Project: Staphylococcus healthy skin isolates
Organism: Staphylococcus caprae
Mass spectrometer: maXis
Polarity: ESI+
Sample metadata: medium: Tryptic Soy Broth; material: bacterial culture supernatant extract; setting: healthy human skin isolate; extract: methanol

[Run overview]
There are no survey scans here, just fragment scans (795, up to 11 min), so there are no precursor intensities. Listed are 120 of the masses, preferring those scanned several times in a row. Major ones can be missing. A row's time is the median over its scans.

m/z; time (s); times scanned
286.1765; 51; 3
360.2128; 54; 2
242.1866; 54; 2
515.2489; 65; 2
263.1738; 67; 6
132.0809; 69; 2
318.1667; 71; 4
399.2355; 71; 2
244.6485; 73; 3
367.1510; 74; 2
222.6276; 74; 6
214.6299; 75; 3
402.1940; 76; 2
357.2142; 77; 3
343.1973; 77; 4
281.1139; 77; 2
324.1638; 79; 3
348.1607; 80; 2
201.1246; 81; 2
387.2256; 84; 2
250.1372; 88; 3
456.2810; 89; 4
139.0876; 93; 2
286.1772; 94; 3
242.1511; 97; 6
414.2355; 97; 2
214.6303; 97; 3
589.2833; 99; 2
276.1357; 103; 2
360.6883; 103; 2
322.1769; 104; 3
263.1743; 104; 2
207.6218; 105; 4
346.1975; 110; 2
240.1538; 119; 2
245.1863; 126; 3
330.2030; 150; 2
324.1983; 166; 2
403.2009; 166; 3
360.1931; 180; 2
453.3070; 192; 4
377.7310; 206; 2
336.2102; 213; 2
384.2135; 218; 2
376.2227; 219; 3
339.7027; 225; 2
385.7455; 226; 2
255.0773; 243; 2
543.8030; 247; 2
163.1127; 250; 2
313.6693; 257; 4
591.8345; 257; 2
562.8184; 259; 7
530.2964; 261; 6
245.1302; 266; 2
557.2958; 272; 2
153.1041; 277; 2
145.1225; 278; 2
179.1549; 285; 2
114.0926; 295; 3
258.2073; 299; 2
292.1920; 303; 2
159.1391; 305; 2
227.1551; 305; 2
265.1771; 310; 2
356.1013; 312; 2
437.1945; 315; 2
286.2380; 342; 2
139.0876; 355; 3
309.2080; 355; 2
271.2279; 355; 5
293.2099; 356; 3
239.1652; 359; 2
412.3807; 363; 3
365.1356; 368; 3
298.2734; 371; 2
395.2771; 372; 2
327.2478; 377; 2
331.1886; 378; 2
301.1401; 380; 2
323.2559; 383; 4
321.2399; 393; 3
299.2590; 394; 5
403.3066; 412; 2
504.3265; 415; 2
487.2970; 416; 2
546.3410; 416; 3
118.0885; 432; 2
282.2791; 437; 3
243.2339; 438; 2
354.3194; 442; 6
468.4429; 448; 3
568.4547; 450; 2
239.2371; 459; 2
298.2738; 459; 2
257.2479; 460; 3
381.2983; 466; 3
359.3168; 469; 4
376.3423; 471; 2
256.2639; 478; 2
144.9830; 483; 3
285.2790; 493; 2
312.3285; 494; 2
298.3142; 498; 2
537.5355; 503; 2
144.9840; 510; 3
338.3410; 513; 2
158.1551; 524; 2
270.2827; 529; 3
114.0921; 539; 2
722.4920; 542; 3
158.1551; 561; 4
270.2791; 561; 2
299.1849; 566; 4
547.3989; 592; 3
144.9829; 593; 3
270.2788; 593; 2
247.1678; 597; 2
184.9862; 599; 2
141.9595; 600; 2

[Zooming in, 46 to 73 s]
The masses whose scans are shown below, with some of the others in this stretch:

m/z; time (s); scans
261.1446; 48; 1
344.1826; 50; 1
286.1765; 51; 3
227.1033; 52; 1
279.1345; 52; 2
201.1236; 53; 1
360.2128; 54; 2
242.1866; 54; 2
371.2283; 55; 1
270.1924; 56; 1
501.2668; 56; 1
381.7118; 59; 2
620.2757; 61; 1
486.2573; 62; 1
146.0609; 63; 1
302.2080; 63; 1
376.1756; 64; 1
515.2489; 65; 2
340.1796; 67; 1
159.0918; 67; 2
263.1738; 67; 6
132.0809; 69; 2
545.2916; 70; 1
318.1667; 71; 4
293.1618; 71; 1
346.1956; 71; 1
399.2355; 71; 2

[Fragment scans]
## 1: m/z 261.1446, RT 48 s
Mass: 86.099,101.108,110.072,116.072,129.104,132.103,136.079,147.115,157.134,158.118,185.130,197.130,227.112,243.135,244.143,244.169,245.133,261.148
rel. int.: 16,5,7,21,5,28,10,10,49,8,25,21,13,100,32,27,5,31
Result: Tentatively gamma-Glutamylleucine, CC(C)CC(NC(=O)CCC(N)C(=O)O)C(=O)O or a related isomer (C11H20N2O5, [M+H]+).
Candidates for C11H20N2O5 [M+H]+, with the chance of each:
- 0.43 gamma-Glutamylleucine, CC(C)CC(NC(=O)CCC(N)C(=O)O)C(=O)O
- 0.57 something else
Peak formulas, by exact mass:
- m/z 101.108 C5H13N2+ (C6H8O5 lost)
- m/z 116.072 C5H10NO2+ (C6H11NO3 lost)
- m/z 132.103 C6H14NO2+ (C5H7NO3 lost)
- m/z 157.134 C8H17N2O+ (C3H4O4 lost)
- m/z 158.118 C8H16NO2+ (C3H5NO3 lost)
- m/z 185.130 C9H17N2O2+ (C2H4O3 lost)
- m/z 197.130 C10H17N2O2+ (CH2O2 + H2O lost)
- m/z 243.135 C11H19N2O4+ (H2O lost)

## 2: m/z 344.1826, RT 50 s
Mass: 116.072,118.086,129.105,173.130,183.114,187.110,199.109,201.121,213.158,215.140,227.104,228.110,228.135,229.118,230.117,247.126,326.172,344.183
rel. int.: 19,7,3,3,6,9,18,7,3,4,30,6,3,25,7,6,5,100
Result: Tentatively Pro-Glu-Val, CC(C)C(NC(=O)C(CCC(=O)O)NC(=O)C1CCCN1)C(=O)O or a related isomer (C15H25N3O6, [M+H]+). Likely class: Carboxylic acids and derivatives.
Peak formulas, by exact mass:
- m/z 116.072 C5H10NO2+
- m/z 118.086 C5H12NO2+
- m/z 173.130 C8H17N2O2+ (C7H9NO4 lost)
- m/z 183.114 C9H15N2O2+ (C6H11NO4 lost)
- m/z 199.109 C9H15N2O3+ (C6H11NO3 lost)
- m/z 201.121 C9H17N2O3+ (C6H9NO3 lost)
- m/z 213.158 C11H21N2O2+ (C4H5NO4 lost)
- m/z 215.140 C10H19N2O3+ (C5H7NO3 lost)
- m/z 227.104 C10H15N2O4+ (C5H11NO2 lost)
- m/z 228.135 C10H18N3O3+ (C5H8O3 lost)
- m/z 229.118 C10H17N2O4+ (C5H9NO2 lost)
- m/z 230.117 C14H16NO2+
- m/z 247.126 C10H19N2O5+ (C5H7NO lost)
- m/z 326.172 C15H24N3O5+ (H2O lost)
- m/z 344.183 precursor

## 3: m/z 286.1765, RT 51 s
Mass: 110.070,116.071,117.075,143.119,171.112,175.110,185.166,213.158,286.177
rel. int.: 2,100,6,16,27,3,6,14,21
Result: C13H24N3O4+; most likely C13H23N3O4 as [M+H]+. No structure assigned. Likely class: Carboxylic acids and derivatives.
Candidates for C13H23N3O4 [M+H]+, with the chance of each:
- 0.14 Gly-Leu-Pro, CC(C)CC(NC(=O)CN)C(=O)N1CCCC1C(=O)O
- 0.09 Ala-Val-Pro, CC(N)C(=O)NC(C(=O)N1CCCC1C(=O)O)C(C)C
- 0.06 Gly-Ile-Pro, CCC(C)C(NC(=O)CN)C(=O)N1CCCC1C(=O)O
- 0.06 CC(C)CC(N)C(=O)NCC(=O)N1CCCC1C(=O)O
- 0.03 Val-Ala-Pro, CC(NC(=O)C(N)C(C)C)C(=O)N1CCCC1C(=O)O
- 0.62 something else
Peak formulas, by exact mass:
- m/z 116.071 C5H10NO2+ (C8H14N2O2 lost)
- m/z 143.119 C7H15N2O+ (C6H9NO3 lost)
- m/z 171.112 C8H15N2O2+ (C5H9NO2 lost)
- m/z 185.166 C10H21N2O+ (C3H3NO3 lost)
- m/z 213.158 C11H21N2O2+ (C2H3NO2 lost)
- m/z 286.177 precursor

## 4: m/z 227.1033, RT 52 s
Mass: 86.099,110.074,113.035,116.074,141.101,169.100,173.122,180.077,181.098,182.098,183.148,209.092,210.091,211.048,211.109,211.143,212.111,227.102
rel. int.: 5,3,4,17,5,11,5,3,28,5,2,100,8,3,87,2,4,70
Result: Tentative composition C10H15N2O4+.
Candidates for C10H14N2O4 [M+H]+, with the chance of each:
- 0.35 Cyclo(Pro-Glu), O=C(O)CCC1NC(=O)C2CCCN2C1=O
- 0.65 something else
Peak formulas, by exact mass:
- m/z 141.101 C7H13N2O+ (C3H2O3 lost)
- m/z 181.098 C9H13N2O2+ (CH2O2 lost)
- m/z 209.092 C10H13N2O3+ (H2O lost)
- m/z 227.102 precursor

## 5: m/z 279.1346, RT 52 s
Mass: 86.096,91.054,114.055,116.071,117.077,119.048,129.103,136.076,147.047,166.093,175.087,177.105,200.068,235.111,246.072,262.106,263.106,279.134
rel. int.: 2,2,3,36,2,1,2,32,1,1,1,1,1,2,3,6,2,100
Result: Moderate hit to tyrosyl-proline, NC(Cc1ccc(O)cc1)C(=O)N1CCCC1C(=O)O; C14H18N2O4 as [M+H]+. The formula is firmer than the structure. Class: Organic acids and derivatives > Carboxylic acids and derivatives.
Peak formulas, by exact mass:
- m/z 86.096 C5H12N+ (C9H7NO4 lost)
- m/z 91.054 C7H7+ (C7H12N2O4 lost)
- m/z 114.055 C5H8NO2+ (C9H11NO2 lost)
- m/z 116.071 C5H10NO2+ (C9H9NO2 lost)
- m/z 119.048 C8H7O+ (C6H12N2O3 lost)
- m/z 136.076 C8H10NO+ (C6H9NO3 lost)
- m/z 262.106 C14H16NO4+ (NH3 lost)
- m/z 279.134 precursor

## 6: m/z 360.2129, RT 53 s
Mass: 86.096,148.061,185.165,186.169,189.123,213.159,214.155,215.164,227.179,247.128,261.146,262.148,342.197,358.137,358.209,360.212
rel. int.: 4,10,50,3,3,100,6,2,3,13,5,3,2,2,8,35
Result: C16H30N3O6+; most likely C16H29N3O6 as [M+H]+. No structure assigned.
Candidates for C16H29N3O6 [M+H]+, with the chance of each:
- 0.07 Leu-Val-Glu, CC(C)CC(N)C(=O)NC(C(=O)NC(CCC(=O)O)C(=O)O)C(C)C
- 0.05 Val-Leu-Glu, CC(C)CC(NC(=O)C(N)C(C)C)C(=O)NC(CCC(=O)O)C(=O)O
- 0.88 something else
Peak formulas, by exact mass:
- m/z 148.061 C5H10NO4+
- m/z 185.165 C10H21N2O+ (C6H9NO5 lost)
- m/z 213.159 C11H21N2O2+ (C5H9NO4 lost)
- m/z 214.155 C10H20N3O2+ (C6H10O4 lost)
- m/z 247.128 C10H19N2O5+ (C6H11NO lost)
- m/z 261.146 C11H21N2O5+ (C5H9NO lost)

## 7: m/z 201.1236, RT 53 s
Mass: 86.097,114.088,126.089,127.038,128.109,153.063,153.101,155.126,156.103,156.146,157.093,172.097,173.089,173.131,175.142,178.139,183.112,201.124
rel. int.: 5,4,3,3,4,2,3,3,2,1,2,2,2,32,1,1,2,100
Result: The ion is C9H17N2O3+. A better scan would help confirm this.

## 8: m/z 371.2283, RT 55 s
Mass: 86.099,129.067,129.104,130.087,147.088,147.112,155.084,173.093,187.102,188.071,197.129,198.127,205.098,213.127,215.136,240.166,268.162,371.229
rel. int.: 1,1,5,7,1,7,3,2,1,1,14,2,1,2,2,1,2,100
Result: C17H31N4O5+; most likely C17H30N4O5 as [M+H]+. No structure assigned. A better scan would help confirm this.
Candidates for C17H30N4O5 [M+H]+, with the chance of each:
- 0.10 Pyroglutamylisoleucyllysine, CCC(C)C(NC(=O)C1CCC(=O)N1)C(=O)NC(CCCCN)C(=O)O
- 0.09 PyroGlu-Leu-Lys, CC(C)CC(NC(=O)C1CCC(=O)N1)C(=O)NC(CCCCN)C(=O)O
- 0.81 something else
Peak formulas, by exact mass:
- m/z 129.067 C5H9N2O2+
- m/z 130.087 C6H12NO2+
- m/z 147.088 C4H11N4O2+
- m/z 147.112 C6H15N2O2+
- m/z 155.084 C12H11+
- m/z 173.093 C7H13N2O3+ (C10H18N2O2 lost)
- m/z 188.071 C11H10NO2+
- m/z 197.129 C10H17N2O2+ (C7H14N2O3 lost)
- m/z 198.127 C14H16N+
- m/z 213.127 C15H17O+
- m/z 268.162 C13H22N3O3+ (C4H9NO2 lost)
- m/z 371.229 precursor

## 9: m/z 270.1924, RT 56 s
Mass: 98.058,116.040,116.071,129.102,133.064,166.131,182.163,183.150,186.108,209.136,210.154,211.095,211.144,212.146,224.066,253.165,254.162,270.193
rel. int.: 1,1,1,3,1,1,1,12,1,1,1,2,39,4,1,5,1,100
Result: Tentatively cyclo(L-Leu-Arg), CC(C)CC1NC(=O)C(CCCNC(=N)N)NC1=O or a related isomer (C12H23N5O2, [M+H]+). Likely class: Carboxylic acids and derivatives.
Candidates for C12H23N5O2 [M+H]+, with the chance of each:
- 0.36 cyclo(L-Leu-Arg), CC(C)CC1NC(=O)C(CCCNC(=N)N)NC1=O
- 0.08 CCC(C)C1NC(=O)C(CCCNC(=N)N)NC1=O (in silico)
- 0.56 something else
Peak formulas, by exact mass:
- m/z 129.102 C6H13N2O+ (C6H11N3O lost)
- m/z 183.150 C10H19N2O+ (C2H5N3O lost)
- m/z 211.144 C11H19N2O2+ (CH5N3 lost)
- m/z 253.165 C12H21N4O2+ (NH3 lost)
- m/z 270.193 precursor

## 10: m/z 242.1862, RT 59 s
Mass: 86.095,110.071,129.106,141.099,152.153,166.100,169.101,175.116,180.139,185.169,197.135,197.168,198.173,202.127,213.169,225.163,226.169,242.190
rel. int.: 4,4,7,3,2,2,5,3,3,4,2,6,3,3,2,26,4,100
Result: Low-mass fragments fit 86.095 C5H12N+. Possible markers: 86.095 (leucine or isoleucine immonium).

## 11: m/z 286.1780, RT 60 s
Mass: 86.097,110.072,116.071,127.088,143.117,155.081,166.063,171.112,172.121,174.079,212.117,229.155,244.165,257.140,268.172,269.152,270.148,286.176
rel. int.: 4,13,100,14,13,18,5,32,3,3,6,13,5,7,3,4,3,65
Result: C13H24N3O4+; most likely C13H23N3O4 as [M+H]+. No structure assigned. Likely class: Carboxylic acids and derivatives.
Candidates for C13H23N3O4 [M+H]+, with the chance of each:
- 0.16 Gly-Leu-Pro, CC(C)CC(NC(=O)CN)C(=O)N1CCCC1C(=O)O
- 0.07 Gly-Ile-Pro, CCC(C)C(NC(=O)CN)C(=O)N1CCCC1C(=O)O
- 0.77 something else
Peak formulas, by exact mass:
- m/z 86.097 C5H12N+
- m/z 110.072 C5H8N3+ (C8H16O4 lost)
- m/z 116.071 C5H10NO2+ (C8H14N2O2 lost)
- m/z 143.117 C7H15N2O+ (C6H9NO3 lost)
- m/z 155.081 C7H11N2O2+ (C6H13NO2 lost)
- m/z 171.112 C8H15N2O2+ (C5H9NO2 lost)
- m/z 229.155 C11H21N2O3+ (C2H3NO lost)
- m/z 244.165 C11H22N3O3+ (C2H2O lost)
- m/z 286.176 precursor

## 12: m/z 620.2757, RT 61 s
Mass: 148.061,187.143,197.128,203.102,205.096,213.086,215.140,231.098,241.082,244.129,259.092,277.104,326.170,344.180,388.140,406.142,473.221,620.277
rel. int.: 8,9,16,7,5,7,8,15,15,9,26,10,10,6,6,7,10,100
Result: C25H42N5O13+; most likely C25H41N5O13 as [M+H]+. No structure assigned. Likely class: Polypeptides.
Peak formulas, by exact mass:
- m/z 187.143 C9H19N2O2+
- m/z 197.128 C10H17N2O2+
- m/z 203.102 C8H15N2O4+
- m/z 205.096 C11H13N2O2+
- m/z 213.086 C9H13N2O4+
- m/z 215.140 C10H19N2O3+
- m/z 231.098 C9H15N2O5+
- m/z 241.082 C10H13N2O5+
- m/z 244.129 C10H18N3O4+
- m/z 259.092 C10H15N2O6+
- m/z 620.277 precursor

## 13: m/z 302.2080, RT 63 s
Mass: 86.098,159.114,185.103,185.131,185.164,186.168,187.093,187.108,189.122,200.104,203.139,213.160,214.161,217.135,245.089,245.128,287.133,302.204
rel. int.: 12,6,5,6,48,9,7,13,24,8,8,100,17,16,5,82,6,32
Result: Tentative composition C14H28N3O4+.
Peak formulas, by exact mass:
- m/z 159.114 C7H15N2O2+ (C7H13NO2 lost)
- m/z 185.164 C10H21N2O+ (C4H7NO3 lost)
- m/z 187.108 C8H15N2O3+ (C6H13NO lost)
- m/z 189.122 C8H17N2O3+ (C6H11NO lost)
- m/z 200.104 C8H14N3O3+ (C6H14O lost)
- m/z 203.139 C9H19N2O3+ (C5H9NO lost)
- m/z 213.160 C11H21N2O2+ (C3H7NO2 lost)
- m/z 217.135 C13H17N2O+
- m/z 302.204 precursor

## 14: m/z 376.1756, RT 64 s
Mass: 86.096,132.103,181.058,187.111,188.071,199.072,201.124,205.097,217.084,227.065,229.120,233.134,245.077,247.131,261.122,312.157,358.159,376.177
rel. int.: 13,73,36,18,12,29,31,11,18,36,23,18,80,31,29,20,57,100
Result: Losses from the precursor: C5H7NO3 to 247.131. Low-mass fragments fit 132.103 C6H14NO2+, 86.096 C5H12N+. Possible markers: 86.096 (leucine or isoleucine immonium).

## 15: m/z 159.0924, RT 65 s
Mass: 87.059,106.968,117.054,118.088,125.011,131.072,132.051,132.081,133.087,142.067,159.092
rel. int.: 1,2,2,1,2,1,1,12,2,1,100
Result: Tentative composition C10H11N2+.
Peak formulas, by exact mass:
- m/z 132.081 C9H10N+ (HCN lost)
- m/z 142.067 C10H8N+ (NH3 lost)
- m/z 159.092 precursor

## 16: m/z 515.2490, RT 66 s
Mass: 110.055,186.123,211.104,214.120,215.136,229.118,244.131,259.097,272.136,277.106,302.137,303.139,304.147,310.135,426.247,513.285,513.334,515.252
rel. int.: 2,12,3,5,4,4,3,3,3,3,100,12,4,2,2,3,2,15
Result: C21H35N6O9+; most likely C21H34N6O9 as [M+H]+. No structure assigned.
Candidates for C21H34N6O9 [M+H]+, with the chance of each:
- 0.13 CC(C)C(NC(=O)C(N)CC(N)=O)C(=O)N1CCCC1C(=O)NCC(=O)NC(CCC(=O)O)C(=O)O (in silico)
- 0.87 something else
Peak formulas, by exact mass:
- m/z 186.123 C8H16N3O2+

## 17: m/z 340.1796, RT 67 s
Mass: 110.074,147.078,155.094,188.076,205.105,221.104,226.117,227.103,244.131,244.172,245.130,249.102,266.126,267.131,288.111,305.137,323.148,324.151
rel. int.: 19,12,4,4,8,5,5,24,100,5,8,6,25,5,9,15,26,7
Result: Tentatively Alogliptin, Cn1c(=O)cc(N2CCCC(N)C2)n(Cc2ccccc2C#N)c1=O or a related isomer (C18H21N5O2, [M+H]+). A better scan would help confirm this.
Candidates for C18H21N5O2 [M+H]+, with the chance of each:
- 0.31 Alogliptin, Cn1c(=O)cc(N2CCCC(N)C2)n(Cc2ccccc2C#N)c1=O
- 0.69 something else
Peak formulas, by exact mass:
- m/z 221.104 C10H13N4O2+ (C8H9N lost)
- m/z 244.131 C15H18NO2+ (C3H4N4 lost)
- m/z 244.172 C16H22NO+ (C2N4O lost)
- m/z 245.130 C14H17N2O2+ (C4H5N3 lost)
- m/z 249.102 C16H13N2O+ (C2H9N3O lost)
- m/z 266.126 C16H16N3O+ (C2H6N2O lost)
- m/z 305.137 C18H17N4O+ (H2O + NH3 lost)
- m/z 323.148 C18H19N4O2+ (NH3 lost)

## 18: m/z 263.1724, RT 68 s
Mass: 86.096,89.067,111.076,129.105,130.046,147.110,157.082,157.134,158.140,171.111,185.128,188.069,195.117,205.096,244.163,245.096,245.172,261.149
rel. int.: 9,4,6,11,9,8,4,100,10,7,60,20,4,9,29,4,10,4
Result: Losses from the precursor: C6H6 to 185.128. Low-mass fragments fit 86.096 C5H12N+. Formula candidates: C15H23N2O2+ 0.18.

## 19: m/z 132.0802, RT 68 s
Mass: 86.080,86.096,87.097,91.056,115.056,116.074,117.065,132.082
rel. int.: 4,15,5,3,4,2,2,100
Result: The ion is C9H10N+. A better scan would help confirm this.

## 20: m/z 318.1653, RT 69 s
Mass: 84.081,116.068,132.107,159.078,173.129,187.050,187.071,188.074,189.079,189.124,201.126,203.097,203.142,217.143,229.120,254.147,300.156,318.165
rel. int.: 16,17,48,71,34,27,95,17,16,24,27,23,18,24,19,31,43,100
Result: Tentative composition C13H24N3O6+. A better scan would help confirm this.
Candidates for C13H23N3O6 [M+H]+, with the chance of each:
- 0.11 Glu-Gly-Ile, CCC(C)C(NC(=O)CNC(=O)C(N)CCC(=O)O)C(=O)O
- 0.03 Glu-Gly-Leu, CC(C)CC(NC(=O)CNC(=O)C(N)CCC(=O)O)C(=O)O
- 0.86 something else
Peak formulas, by exact mass:
- m/z 84.081 C5H10N+
- m/z 173.129 C8H17N2O2+ (C5H7NO4 lost)
- m/z 187.050 C10H7N2O2+
- m/z 187.071 C7H11N2O4+ (C6H13NO2 lost)
- m/z 189.124 C8H17N2O3+ (C5H7NO3 lost)
- m/z 217.143 C11H21O4+ (C2H3N3O2 lost)
- m/z 300.156 C13H22N3O5+ (H2O lost)
- m/z 318.165 precursor

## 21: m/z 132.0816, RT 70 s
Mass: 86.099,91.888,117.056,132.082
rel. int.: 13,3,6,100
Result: The ion is C9H10N+. A better scan would help confirm this.

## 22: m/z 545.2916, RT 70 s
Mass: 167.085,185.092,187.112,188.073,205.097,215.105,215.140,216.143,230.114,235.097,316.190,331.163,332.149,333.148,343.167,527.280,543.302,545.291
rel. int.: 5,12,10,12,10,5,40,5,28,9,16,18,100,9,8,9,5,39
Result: C23H41N6O9+; most likely C23H40N6O9 as [M+H]+. No structure assigned.
Peak formulas, by exact mass:
- m/z 167.085 C13H11+
- m/z 185.092 C8H13N2O3+
- m/z 187.112 C13H15O+
- m/z 205.097 C11H13N2O2+
- m/z 230.114 C9H16N3O4+
- m/z 316.190 C19H26NO3+
- m/z 331.163 C13H23N4O6+
- m/z 332.149 C13H22N3O7+
- m/z 343.167 C12H27N2O9+
- m/z 527.280 C23H39N6O8+ (H2O lost)
- m/z 545.291 precursor

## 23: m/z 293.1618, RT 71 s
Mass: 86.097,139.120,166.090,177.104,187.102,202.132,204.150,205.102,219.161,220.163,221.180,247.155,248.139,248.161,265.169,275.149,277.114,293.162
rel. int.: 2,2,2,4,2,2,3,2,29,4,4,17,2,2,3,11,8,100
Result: Tentative composition C14H21N4O3+.
Peak formulas, by exact mass:
- m/z 86.097 C5H12N+
- m/z 177.104 C10H13N2O+ (C4H8N2O2 lost)
- m/z 202.132 C12H16N3+ (C2H5NO3 lost)
- m/z 204.150 C12H18N3+ (C2H3NO3 lost)
- m/z 219.161 C12H19N4+ (C2H2O3 lost)
- m/z 247.155 C13H19N4O+ (CH2O2 lost)
- m/z 248.139 C13H18N3O2+ (CH3NO lost)
- m/z 275.149 C14H19N4O2+ (H2O lost)
- m/z 293.162 precursor

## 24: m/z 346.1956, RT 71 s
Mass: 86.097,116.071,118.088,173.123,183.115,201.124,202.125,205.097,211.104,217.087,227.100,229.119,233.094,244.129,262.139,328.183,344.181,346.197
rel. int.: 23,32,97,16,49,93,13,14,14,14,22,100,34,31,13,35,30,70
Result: Tentatively Glu-Val-Val, CC(C)C(NC(=O)C(NC(=O)C(N)CCC(=O)O)C(C)C)C(=O)O or a related isomer (C15H27N3O6, [M+H]+).
Candidates for C15H27N3O6 [M+H]+, with the chance of each:
- 0.36 Glu-Val-Val, CC(C)C(NC(=O)C(NC(=O)C(N)CCC(=O)O)C(C)C)C(=O)O
- 0.64 something else
Peak formulas, by exact mass:
- m/z 86.097 C5H12N+
- m/z 116.071 C5H10NO2+
- m/z 118.088 C5H12NO2+
- m/z 183.115 C14H15+
- m/z 201.124 C9H17N2O3+ (C6H11NO3 lost)
- m/z 217.087 C13H13O3+
- m/z 227.100 C10H15N2O4+ (C5H13NO2 lost)
- m/z 229.119 C10H17N2O4+ (C5H11NO2 lost)
- m/z 233.094 C12H13N2O3+
- m/z 244.129 C10H18N3O4+ (C5H10O2 lost)
- m/z 262.139 C10H20N3O5+ (C5H8O lost)
- m/z 328.183 C15H26N3O5+ (H2O lost)
- m/z 346.197 precursor

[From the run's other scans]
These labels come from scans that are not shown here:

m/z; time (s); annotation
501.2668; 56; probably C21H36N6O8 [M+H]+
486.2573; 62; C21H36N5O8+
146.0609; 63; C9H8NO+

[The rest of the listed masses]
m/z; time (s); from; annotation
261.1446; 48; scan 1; tentatively gamma-Glutamylleucine or an isomer, C11H20N2O5 [M+H]+
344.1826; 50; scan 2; tentatively Pro-Glu-Val or an isomer, C15H25N3O6 [M+H]+
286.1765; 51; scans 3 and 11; probably C13H23N3O4 [M+H]+
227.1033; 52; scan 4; tentatively C10H15N2O4+
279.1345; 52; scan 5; tentatively tyrosyl-proline or an isomer, C14H18N2O4 [M+H]+
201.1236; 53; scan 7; probably C9H17N2O3+
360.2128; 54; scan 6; probably C16H29N3O6 [M+H]+
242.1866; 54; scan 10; unknown
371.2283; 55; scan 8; probably C17H30N4O5 [M+H]+
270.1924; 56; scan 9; tentatively cyclo(L-Leu-Arg) or an isomer, C12H23N5O2 [M+H]+
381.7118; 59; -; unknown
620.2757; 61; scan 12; probably C25H41N5O13 [M+H]+
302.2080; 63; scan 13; tentatively C14H28N3O4+
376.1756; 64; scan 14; unknown
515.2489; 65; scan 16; probably C21H34N6O9 [M+H]+
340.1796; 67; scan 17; tentatively Alogliptin or an isomer, C18H21N5O2 [M+H]+
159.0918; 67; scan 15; tentatively C10H11N2+
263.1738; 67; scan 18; unknown
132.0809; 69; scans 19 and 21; probably C9H10N+
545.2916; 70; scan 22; probably C23H40N6O9 [M+H]+
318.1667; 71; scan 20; tentatively C13H24N3O6+
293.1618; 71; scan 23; tentatively C14H21N4O3+
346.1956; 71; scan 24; tentatively Glu-Val-Val or an isomer, C15H27N3O6 [M+H]+
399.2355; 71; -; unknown